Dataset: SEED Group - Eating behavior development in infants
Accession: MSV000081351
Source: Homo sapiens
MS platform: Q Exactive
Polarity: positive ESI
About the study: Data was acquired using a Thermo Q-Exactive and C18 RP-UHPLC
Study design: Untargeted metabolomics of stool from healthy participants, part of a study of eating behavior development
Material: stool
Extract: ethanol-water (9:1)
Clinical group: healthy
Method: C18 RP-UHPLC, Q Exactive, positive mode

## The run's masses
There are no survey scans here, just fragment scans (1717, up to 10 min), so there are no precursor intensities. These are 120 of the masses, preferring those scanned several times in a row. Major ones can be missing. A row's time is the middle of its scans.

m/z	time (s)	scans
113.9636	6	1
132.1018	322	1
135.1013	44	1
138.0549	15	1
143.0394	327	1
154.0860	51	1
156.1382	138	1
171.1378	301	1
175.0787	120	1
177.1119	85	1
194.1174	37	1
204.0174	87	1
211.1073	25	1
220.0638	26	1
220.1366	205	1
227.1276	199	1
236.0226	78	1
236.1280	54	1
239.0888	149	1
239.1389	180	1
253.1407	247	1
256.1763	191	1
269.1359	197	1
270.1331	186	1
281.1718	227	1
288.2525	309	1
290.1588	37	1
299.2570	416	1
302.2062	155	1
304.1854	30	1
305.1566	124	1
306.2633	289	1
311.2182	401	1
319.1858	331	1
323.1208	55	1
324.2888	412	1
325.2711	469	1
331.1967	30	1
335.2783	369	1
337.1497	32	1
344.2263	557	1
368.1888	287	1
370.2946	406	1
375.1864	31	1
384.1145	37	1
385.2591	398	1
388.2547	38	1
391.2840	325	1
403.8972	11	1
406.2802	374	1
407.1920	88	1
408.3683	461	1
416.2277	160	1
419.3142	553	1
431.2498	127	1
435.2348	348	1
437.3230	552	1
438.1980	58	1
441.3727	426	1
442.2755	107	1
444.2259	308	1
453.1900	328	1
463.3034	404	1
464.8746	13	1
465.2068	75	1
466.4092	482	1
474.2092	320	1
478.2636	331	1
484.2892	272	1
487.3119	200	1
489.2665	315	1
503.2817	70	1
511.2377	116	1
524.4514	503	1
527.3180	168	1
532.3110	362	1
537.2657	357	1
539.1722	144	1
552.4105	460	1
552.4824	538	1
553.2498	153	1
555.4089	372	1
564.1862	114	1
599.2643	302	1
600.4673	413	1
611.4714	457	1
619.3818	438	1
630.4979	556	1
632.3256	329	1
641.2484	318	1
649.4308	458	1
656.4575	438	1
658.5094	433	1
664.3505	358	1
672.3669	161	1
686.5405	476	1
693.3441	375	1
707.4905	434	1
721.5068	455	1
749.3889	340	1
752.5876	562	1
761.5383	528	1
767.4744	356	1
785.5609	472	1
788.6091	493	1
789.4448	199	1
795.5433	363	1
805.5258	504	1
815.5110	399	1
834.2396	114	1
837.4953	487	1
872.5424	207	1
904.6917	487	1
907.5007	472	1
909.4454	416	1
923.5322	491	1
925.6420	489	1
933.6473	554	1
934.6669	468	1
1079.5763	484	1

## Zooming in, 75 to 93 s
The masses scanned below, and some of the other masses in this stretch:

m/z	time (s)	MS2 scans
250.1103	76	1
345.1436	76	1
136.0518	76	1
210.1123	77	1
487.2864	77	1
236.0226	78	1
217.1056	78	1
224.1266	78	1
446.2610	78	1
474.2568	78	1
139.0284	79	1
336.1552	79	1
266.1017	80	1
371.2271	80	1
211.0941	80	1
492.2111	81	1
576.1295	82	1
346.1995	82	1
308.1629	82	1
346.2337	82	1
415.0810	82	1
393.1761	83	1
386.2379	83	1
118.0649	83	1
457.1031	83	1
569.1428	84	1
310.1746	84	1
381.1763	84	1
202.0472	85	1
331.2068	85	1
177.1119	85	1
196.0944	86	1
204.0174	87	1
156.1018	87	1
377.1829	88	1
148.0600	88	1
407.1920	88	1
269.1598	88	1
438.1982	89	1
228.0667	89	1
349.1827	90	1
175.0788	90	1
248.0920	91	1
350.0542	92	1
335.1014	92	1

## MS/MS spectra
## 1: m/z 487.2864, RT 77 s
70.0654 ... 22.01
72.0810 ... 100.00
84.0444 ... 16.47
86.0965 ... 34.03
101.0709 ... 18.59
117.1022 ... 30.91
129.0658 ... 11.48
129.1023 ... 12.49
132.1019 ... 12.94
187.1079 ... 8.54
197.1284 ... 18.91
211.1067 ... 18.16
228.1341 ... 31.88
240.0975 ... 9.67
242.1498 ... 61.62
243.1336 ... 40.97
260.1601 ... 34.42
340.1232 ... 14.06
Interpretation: C21H39N6O7+; most likely C21H38N6O7 as [M+H]+. No structure assigned. Class: Polypeptides.
Chance of each structure for C21H38N6O7 [M+H]+:
  CC(C)CC(NC(=O)C(CCC(N)=O)NC(=O)C(CCC(N)=O)NC(=O)C(N)C(C)C)C(=O)O (in silico) (8%)
  CCC(C)C(NC(=O)C(CCC(N)=O)NC(=O)C(CCC(N)=O)NC(=O)C(N)C(C)C)C(=O)O (in silico) (3%)
  not listed (89%)

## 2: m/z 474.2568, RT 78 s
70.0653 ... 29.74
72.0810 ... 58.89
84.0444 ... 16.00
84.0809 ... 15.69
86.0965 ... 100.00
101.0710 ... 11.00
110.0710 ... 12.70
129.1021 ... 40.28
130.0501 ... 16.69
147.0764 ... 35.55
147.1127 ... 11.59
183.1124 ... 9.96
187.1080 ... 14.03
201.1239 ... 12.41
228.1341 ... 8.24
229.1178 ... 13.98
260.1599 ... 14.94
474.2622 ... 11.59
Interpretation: Ion formula probably C20H36N5O8+.

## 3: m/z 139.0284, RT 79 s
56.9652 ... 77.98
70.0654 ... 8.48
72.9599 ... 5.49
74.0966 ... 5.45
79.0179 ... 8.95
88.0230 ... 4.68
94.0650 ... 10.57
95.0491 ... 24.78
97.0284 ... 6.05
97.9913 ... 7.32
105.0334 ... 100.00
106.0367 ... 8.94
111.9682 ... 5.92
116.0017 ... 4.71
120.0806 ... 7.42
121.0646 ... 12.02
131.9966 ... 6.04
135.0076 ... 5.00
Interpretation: Small ions: 79.0179 C5H3O+.

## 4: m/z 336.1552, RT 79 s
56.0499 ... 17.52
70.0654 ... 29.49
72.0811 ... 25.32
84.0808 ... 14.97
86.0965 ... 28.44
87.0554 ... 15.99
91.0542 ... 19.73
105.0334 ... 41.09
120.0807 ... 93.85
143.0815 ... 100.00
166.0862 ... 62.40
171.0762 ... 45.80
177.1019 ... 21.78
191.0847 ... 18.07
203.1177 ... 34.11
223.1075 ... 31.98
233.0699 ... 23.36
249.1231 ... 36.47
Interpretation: Small ions: 171.0762 C7H11N2O3+, 143.0815 C6H11N2O2+, 120.0807 C8H10N+, 86.0965 C5H12N+, 70.0654 C4H8N+. Often a marker: 120.0807 (phenylalanine immonium), 86.0965 (leucine or isoleucine immonium), 70.0654 (proline immonium); isomers are possible. Ranked ion formulas (unconfirmed): C16H22N3O5+ 0.63. Top candidate: [M+H]+ of C16H21N3O5.

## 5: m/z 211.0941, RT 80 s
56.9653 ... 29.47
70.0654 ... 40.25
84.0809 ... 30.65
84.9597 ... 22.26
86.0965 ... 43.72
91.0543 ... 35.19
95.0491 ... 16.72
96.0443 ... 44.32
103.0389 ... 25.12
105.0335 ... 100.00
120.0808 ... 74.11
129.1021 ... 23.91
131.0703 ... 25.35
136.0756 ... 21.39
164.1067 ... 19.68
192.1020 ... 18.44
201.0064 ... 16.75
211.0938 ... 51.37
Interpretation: Small ions: 131.0703 C6H11O3+, 129.1021 C6H13N2O+, 120.0808 C8H10N+, 103.0389 C4H7O3+, 70.0654 C4H8N+. Often a marker: 120.0808 (phenylalanine immonium), 70.0654 (proline immonium); isomers are possible.

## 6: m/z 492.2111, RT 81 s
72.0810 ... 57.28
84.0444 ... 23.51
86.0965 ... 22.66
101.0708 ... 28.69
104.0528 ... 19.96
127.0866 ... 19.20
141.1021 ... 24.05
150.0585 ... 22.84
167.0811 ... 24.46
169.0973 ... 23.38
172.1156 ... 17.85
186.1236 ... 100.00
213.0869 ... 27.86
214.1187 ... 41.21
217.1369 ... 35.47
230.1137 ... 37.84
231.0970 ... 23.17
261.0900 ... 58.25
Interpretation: C19H34N5O8S+; most likely C19H33N5O8S as [M+H]+. No structure assigned.
Chance of each structure for C19H33N5O8S [M+H]+:
  CSCCC(NC(=O)C(CCC(=O)O)NC(=O)C(NC(=O)C(N)CC(N)=O)C(C)C)C(=O)O (in silico) (18%)
  not listed (82%)

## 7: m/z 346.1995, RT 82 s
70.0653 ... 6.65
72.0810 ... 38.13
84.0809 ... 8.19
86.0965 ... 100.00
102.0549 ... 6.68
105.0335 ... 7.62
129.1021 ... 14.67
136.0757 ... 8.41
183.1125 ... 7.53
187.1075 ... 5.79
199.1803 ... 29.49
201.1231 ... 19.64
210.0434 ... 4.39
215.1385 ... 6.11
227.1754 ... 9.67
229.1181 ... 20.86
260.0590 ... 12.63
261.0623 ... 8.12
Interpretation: Small ions: 136.0757 C8H10NO+, 129.1021 C6H13N2O+, 86.0965 C5H12N+, 84.0809 C5H10N+, 72.0810 C4H10N+. Often a marker: 86.0965 (leucine or isoleucine immonium); isomers are possible.

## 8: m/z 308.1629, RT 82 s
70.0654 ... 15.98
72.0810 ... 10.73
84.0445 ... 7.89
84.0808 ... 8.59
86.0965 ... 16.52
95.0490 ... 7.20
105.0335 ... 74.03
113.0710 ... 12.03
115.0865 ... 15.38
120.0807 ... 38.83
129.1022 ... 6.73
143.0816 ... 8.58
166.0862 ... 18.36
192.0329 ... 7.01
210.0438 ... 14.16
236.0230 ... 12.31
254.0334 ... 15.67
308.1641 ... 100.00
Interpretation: Small ions: 120.0807 C8H10N+, 115.0865 C5H11N2O+, 113.0710 C5H9N2O+, 86.0965 C5H12N+, 70.0654 C4H8N+. Often a marker: 120.0807 (phenylalanine immonium), 86.0965 (leucine or isoleucine immonium), 70.0654 (proline immonium); isomers are possible. Ranked ion formulas (unconfirmed): C12H26N3O4S+ 0.23; C20H22NO2+ 0.09.

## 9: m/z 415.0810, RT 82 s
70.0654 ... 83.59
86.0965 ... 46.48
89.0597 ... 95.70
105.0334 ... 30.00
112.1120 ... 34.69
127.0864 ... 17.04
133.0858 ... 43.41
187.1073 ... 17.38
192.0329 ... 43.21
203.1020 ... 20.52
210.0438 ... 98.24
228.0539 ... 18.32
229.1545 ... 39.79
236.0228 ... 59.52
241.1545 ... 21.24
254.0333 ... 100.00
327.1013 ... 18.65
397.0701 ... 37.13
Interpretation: Precursor loses H2O to 397.0701. Small ions: 127.0864 C6H11N2O+, 112.1120 C7H14N+, 89.0597 C4H9O2+, 86.0965 C5H12N+, 70.0654 C4H8N+. Often a marker: 89.0597 (polyethylene glycol unit), 86.0965 (leucine or isoleucine immonium), 70.0654 (proline immonium); isomers are possible. Ranked ion formulas (unconfirmed): C17H15N6O5S+ 0.14; C16H19N2O9S+ 0.09.

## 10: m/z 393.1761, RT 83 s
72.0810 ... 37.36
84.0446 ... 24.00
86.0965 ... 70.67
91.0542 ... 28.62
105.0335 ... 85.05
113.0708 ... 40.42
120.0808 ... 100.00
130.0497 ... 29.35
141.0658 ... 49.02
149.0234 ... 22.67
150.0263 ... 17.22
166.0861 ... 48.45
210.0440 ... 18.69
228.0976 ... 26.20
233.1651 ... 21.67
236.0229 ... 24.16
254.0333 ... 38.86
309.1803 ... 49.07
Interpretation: C18H25N4O6+; most likely C18H24N4O6 as [M+H]+. No structure assigned.

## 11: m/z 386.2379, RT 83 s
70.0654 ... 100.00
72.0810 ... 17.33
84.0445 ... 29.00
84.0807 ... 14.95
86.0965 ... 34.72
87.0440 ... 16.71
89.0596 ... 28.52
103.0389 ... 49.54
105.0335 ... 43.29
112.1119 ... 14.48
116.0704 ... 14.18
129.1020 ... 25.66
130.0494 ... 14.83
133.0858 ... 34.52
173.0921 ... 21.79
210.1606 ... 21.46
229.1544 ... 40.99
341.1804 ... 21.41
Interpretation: Precursor loses C2H7N to 341.1804. Ion formula C16H36NO9+; adduct and structure open. A better scan would help confirm this.

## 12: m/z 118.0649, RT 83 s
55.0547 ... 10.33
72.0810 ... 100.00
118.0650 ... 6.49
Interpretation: Ion formula C8H8N+; adduct and structure open. Some main peaks are unassigned, so the spectrum may be mixed.

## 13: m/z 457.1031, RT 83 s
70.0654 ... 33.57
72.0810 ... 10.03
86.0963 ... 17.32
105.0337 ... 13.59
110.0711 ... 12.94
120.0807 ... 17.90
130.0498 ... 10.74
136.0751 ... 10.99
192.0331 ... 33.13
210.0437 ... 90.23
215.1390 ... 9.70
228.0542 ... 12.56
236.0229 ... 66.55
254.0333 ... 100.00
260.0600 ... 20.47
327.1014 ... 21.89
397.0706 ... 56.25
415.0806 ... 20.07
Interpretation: Small ions: 130.0498 C5H8NO3+, 120.0807 C8H10N+, 110.0711 C5H8N3+, 86.0963 C5H12N+, 70.0654 C4H8N+. Often a marker: 120.0807 (phenylalanine immonium), 86.0963 (leucine or isoleucine immonium), 70.0654 (proline immonium); isomers are possible.

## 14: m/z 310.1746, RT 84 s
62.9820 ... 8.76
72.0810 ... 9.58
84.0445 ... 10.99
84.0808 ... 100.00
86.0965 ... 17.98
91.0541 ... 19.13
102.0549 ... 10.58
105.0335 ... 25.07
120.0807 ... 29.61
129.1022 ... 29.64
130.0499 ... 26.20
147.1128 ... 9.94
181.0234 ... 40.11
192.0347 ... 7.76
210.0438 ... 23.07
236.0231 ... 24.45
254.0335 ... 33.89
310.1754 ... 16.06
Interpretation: Ion formula probably C15H24N3O4+. This spectrum alone may not be enough to confirm it.
Chance of each structure for C15H23N3O4 [M+H]+:
  Pro-Pro-Pro, O=C(O)C1CCCN1C(=O)C1CCCN1C(=O)C1CCCN1 (29%)
  not listed (71%)

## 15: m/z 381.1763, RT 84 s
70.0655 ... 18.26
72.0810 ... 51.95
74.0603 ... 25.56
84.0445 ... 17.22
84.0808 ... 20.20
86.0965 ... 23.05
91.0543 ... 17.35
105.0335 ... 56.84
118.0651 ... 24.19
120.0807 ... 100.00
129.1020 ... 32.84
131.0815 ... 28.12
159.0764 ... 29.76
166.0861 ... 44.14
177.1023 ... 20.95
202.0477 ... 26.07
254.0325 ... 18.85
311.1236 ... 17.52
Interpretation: C17H25N4O6+; most likely C17H24N4O6 as [M+H]+. No structure assigned. Class: Polypeptides.

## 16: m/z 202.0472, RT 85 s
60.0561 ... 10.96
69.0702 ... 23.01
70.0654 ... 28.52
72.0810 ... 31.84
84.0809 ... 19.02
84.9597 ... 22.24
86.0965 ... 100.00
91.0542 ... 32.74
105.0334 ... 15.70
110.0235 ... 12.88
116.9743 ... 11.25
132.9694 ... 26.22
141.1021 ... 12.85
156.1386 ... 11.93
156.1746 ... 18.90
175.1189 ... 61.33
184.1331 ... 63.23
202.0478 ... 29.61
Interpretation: Ion formula probably C9H9NNaO3+. A better scan would help confirm this. Some main peaks are unassigned, so the spectrum may be mixed.

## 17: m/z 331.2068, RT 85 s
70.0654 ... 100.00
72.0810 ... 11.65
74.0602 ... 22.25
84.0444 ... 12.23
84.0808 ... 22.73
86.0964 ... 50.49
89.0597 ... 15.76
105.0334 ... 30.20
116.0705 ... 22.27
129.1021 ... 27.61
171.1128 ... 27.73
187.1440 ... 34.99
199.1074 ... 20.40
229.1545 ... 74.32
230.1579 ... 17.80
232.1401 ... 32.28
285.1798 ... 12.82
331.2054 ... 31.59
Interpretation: Small ions: 171.1128 C8H15N2O2+, 129.1021 C6H13N2O+, 86.0964 C5H12N+, 84.0808 C5H10N+, 70.0654 C4H8N+. Often a marker: 86.0964 (leucine or isoleucine immonium), 84.0808 (lysine or pipecolate immonium), 70.0654 (proline immonium); isomers are possible.

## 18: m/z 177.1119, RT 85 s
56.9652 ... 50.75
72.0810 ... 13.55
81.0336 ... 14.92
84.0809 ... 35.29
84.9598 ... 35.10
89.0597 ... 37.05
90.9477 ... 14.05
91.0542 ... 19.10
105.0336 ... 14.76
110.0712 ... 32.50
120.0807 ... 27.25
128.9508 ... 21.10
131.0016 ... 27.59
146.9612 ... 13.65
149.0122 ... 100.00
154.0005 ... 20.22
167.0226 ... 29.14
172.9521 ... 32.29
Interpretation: Small ions: 120.0807 C8H10N+, 110.0712 C5H8N3+, 89.0597 C4H9O2+, 84.0809 C5H10N+, 72.0810 C4H10N+. Often a marker: 120.0807 (phenylalanine immonium), 110.0712 (histidine immonium), 89.0597 (polyethylene glycol unit); isomers are possible.

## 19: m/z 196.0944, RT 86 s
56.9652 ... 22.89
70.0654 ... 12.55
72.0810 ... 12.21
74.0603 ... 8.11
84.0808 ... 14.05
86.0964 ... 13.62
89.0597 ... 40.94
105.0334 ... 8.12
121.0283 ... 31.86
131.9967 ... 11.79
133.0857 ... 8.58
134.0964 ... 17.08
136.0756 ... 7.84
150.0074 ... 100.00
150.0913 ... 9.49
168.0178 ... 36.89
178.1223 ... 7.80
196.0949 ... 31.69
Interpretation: Ion formula C8H15NNaO3+; adduct and structure open. Another ion of the same compound would help confirm this. Some main peaks are unassigned, so the spectrum may be mixed.

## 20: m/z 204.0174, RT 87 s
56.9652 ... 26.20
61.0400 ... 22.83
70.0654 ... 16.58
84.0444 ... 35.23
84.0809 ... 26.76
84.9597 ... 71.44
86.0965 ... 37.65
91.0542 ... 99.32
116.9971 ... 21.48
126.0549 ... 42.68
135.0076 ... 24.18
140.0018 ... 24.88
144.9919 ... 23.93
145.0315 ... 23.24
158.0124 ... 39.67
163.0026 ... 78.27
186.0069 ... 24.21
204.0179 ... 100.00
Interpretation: Likely calcium adduct ion: CaC5H10NO5+.

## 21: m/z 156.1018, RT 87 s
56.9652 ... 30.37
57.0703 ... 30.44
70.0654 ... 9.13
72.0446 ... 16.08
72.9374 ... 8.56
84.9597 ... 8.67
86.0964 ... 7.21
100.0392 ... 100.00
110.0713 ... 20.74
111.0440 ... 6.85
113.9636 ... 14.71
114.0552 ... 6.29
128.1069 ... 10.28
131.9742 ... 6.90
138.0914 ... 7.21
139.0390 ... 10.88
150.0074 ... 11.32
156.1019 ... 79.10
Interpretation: Precursor loses CO to 128.1069, C4H8 to 100.0392. C8H14NO2+; most likely C8H13NO2 as [M+H]+. No structure assigned.

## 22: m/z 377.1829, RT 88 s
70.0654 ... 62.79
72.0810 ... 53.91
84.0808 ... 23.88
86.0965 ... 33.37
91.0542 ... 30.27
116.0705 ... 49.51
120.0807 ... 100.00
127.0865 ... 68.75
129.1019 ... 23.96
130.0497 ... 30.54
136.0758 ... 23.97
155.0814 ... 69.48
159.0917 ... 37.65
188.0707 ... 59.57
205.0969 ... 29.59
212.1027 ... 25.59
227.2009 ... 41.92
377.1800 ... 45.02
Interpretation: Ion formula probably C18H25N4O5+. A better scan would help confirm this.
Chance of each structure for C18H24N4O5 [M+H]+:
  Phe-Asn-Pro, NC(=O)CC(NC(=O)C(N)Cc1ccccc1)C(=O)N1CCCC1C(=O)O (41%)
  Asn-Phe-Pro, NC(=O)CC(N)C(=O)NC(Cc1ccccc1)C(=O)N1CCCC1C(=O)O (5%)
  not listed (54%)

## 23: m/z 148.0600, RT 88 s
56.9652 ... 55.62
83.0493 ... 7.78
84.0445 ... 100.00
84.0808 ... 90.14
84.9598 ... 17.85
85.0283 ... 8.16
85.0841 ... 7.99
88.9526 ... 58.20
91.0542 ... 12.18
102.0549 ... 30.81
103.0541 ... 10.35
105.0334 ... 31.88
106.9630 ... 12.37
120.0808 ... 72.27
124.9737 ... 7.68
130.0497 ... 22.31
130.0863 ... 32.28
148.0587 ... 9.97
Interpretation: Precursor loses H2O to 130.0497, CH2O2 to 102.0549, CH2O2 + H2O to 84.0445. C5H10NO4+; most likely C5H9NO4 as [M+H]+. No structure assigned.

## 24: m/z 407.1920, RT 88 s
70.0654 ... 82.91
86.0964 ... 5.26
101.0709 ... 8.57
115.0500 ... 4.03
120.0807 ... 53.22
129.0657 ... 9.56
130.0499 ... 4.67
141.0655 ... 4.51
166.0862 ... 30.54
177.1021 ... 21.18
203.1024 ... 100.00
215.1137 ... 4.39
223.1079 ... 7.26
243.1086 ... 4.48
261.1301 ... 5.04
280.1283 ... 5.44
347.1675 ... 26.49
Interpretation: C19H27N4O6+; most likely C19H26N4O6 as [M+H]+. No structure assigned.
Chance of each structure for C19H26N4O6 [M+H]+:
  NCC(=O)NC(Cc1ccccc1)C(=O)N1CCCC1C(=O)NC(CO)C(=O)O (in silico) (22%)
  not listed (78%)

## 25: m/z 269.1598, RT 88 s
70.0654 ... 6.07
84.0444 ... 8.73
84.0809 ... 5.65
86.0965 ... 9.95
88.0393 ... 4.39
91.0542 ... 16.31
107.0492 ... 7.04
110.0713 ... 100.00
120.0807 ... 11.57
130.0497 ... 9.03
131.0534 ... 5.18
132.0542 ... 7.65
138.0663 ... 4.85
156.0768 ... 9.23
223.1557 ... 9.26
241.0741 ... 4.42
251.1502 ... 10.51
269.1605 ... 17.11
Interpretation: Precursor loses H2O to 251.1502. [M+H]+ of C12H20N4O3; a weak lead is Histidinyl-Isoleucine, CCC(C)C(NC(=O)C(N)Cc1c[nH]cn1)C(=O)O or something close to it.

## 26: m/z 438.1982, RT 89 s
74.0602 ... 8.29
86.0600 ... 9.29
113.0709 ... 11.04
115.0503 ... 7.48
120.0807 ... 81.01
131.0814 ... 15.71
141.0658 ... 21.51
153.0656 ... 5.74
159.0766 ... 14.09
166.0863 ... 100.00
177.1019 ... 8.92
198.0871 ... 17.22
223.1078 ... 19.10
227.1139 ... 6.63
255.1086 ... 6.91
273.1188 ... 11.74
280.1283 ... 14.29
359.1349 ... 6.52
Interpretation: C19H28N5O7+; most likely C19H27N5O7 as [M+H]+. No structure assigned.
Chance of each structure for C19H27N5O7 [M+H]+:
  CC(O)C(NC(=O)CN)C(=O)NCC(=O)NCC(=O)NC(Cc1ccccc1)C(=O)O (in silico) (15%)
  not listed (85%)

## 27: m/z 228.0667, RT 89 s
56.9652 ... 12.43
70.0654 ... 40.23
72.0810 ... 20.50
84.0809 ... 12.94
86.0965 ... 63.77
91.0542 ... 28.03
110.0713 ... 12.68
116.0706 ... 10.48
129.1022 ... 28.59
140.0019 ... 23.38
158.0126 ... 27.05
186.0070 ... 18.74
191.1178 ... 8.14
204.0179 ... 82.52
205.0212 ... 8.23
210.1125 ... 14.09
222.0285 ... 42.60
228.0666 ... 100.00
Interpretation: Small ions: 110.0713 C5H8N3+, 91.0542 C7H7+, 72.0810 C4H10N+, 70.0654 C4H8N+. Often a marker: 110.0713 (histidine immonium), 91.0542 (benzyl or tropylium), 70.0654 (proline immonium); isomers are possible.

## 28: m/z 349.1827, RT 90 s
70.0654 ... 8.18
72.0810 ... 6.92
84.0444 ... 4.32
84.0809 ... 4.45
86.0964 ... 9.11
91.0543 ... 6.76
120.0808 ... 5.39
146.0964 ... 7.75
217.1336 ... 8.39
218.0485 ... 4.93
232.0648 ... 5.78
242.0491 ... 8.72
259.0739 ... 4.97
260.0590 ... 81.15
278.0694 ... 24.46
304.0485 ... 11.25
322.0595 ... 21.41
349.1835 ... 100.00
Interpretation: Small ions: 146.0964 C10H12N+, 91.0543 C7H7+, 86.0964 C5H12N+, 72.0810 C4H10N+, 70.0654 C4H8N+.

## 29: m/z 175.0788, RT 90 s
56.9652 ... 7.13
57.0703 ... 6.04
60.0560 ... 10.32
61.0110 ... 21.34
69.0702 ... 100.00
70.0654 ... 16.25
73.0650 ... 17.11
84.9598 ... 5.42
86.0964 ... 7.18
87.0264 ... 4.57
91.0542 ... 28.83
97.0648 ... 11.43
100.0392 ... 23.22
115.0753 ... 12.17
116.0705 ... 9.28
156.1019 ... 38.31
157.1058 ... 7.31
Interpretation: Small ions: 115.0753 C6H11O2+, 97.0648 C6H9O+, 73.0650 C4H9O+, 69.0702 C5H9+, 57.0703 C4H9+.

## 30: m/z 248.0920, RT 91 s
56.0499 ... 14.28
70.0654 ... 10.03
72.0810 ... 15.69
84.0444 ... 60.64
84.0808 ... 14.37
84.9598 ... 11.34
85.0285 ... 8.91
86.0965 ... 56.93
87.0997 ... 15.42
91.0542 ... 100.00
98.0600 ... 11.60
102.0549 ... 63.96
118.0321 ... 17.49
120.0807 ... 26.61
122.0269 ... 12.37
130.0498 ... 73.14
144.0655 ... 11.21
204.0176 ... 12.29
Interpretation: Ion formula probably C13H14NO4+. A better scan would help confirm this.
Chance of each structure:
  N-Phenylacetylglutamic acid, O=C(O)CCC(NC(=O)Cc1ccccc1)C(=O)O as [M+H-H2O]+ (16%)
  5-oxo-1-(2-phenylacetyl)pyrrolidine-2-carboxylic acid, O=C(O)C1CCC(=O)N1C(=O)Cc1ccccc1 as [M+H]+ (11%)
  not listed (73%)

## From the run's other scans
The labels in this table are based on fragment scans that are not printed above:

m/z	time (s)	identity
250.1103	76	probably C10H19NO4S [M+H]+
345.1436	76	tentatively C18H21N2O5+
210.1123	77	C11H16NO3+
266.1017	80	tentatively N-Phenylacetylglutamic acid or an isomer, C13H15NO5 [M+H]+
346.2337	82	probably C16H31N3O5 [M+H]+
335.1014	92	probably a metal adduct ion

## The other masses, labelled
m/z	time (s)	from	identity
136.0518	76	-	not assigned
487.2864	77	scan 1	probably C21H38N6O7 [M+H]+
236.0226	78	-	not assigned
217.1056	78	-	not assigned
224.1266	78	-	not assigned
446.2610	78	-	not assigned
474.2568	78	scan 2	tentatively C20H36N5O8+
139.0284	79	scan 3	not assigned
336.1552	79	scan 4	not assigned
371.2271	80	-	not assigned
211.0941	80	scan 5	not assigned
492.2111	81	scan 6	probably C19H33N5O8S [M+H]+
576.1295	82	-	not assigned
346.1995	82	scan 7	not assigned
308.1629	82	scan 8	not assigned
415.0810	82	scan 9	not assigned
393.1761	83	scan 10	probably C18H24N4O6 [M+H]+
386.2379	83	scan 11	probably C16H36NO9+
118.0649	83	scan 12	probably C8H8N+ (the spectrum may be mixed)
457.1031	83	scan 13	not assigned
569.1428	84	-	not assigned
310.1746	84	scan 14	tentatively C15H24N3O4+
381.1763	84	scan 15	probably C17H24N4O6 [M+H]+
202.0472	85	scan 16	tentatively C9H9NNaO3+ (the spectrum may be mixed)
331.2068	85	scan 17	not assigned
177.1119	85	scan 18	not assigned
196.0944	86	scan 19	probably C8H15NNaO3+ (the spectrum may be mixed)
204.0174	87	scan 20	probably a calcium adduct ion
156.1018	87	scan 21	probably C8H13NO2 [M+H]+
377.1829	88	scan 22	tentatively C18H25N4O5+
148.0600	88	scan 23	probably C5H9NO4 [M+H]+
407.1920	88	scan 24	probably C19H26N4O6 [M+H]+
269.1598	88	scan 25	tentatively Histidinyl-Isoleucine or an isomer, C12H20N4O3 [M+H]+
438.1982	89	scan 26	probably C19H27N5O7 [M+H]+
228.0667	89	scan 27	not assigned
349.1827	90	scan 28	not assigned
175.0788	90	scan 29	not assigned
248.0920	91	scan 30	tentatively C13H14NO4+
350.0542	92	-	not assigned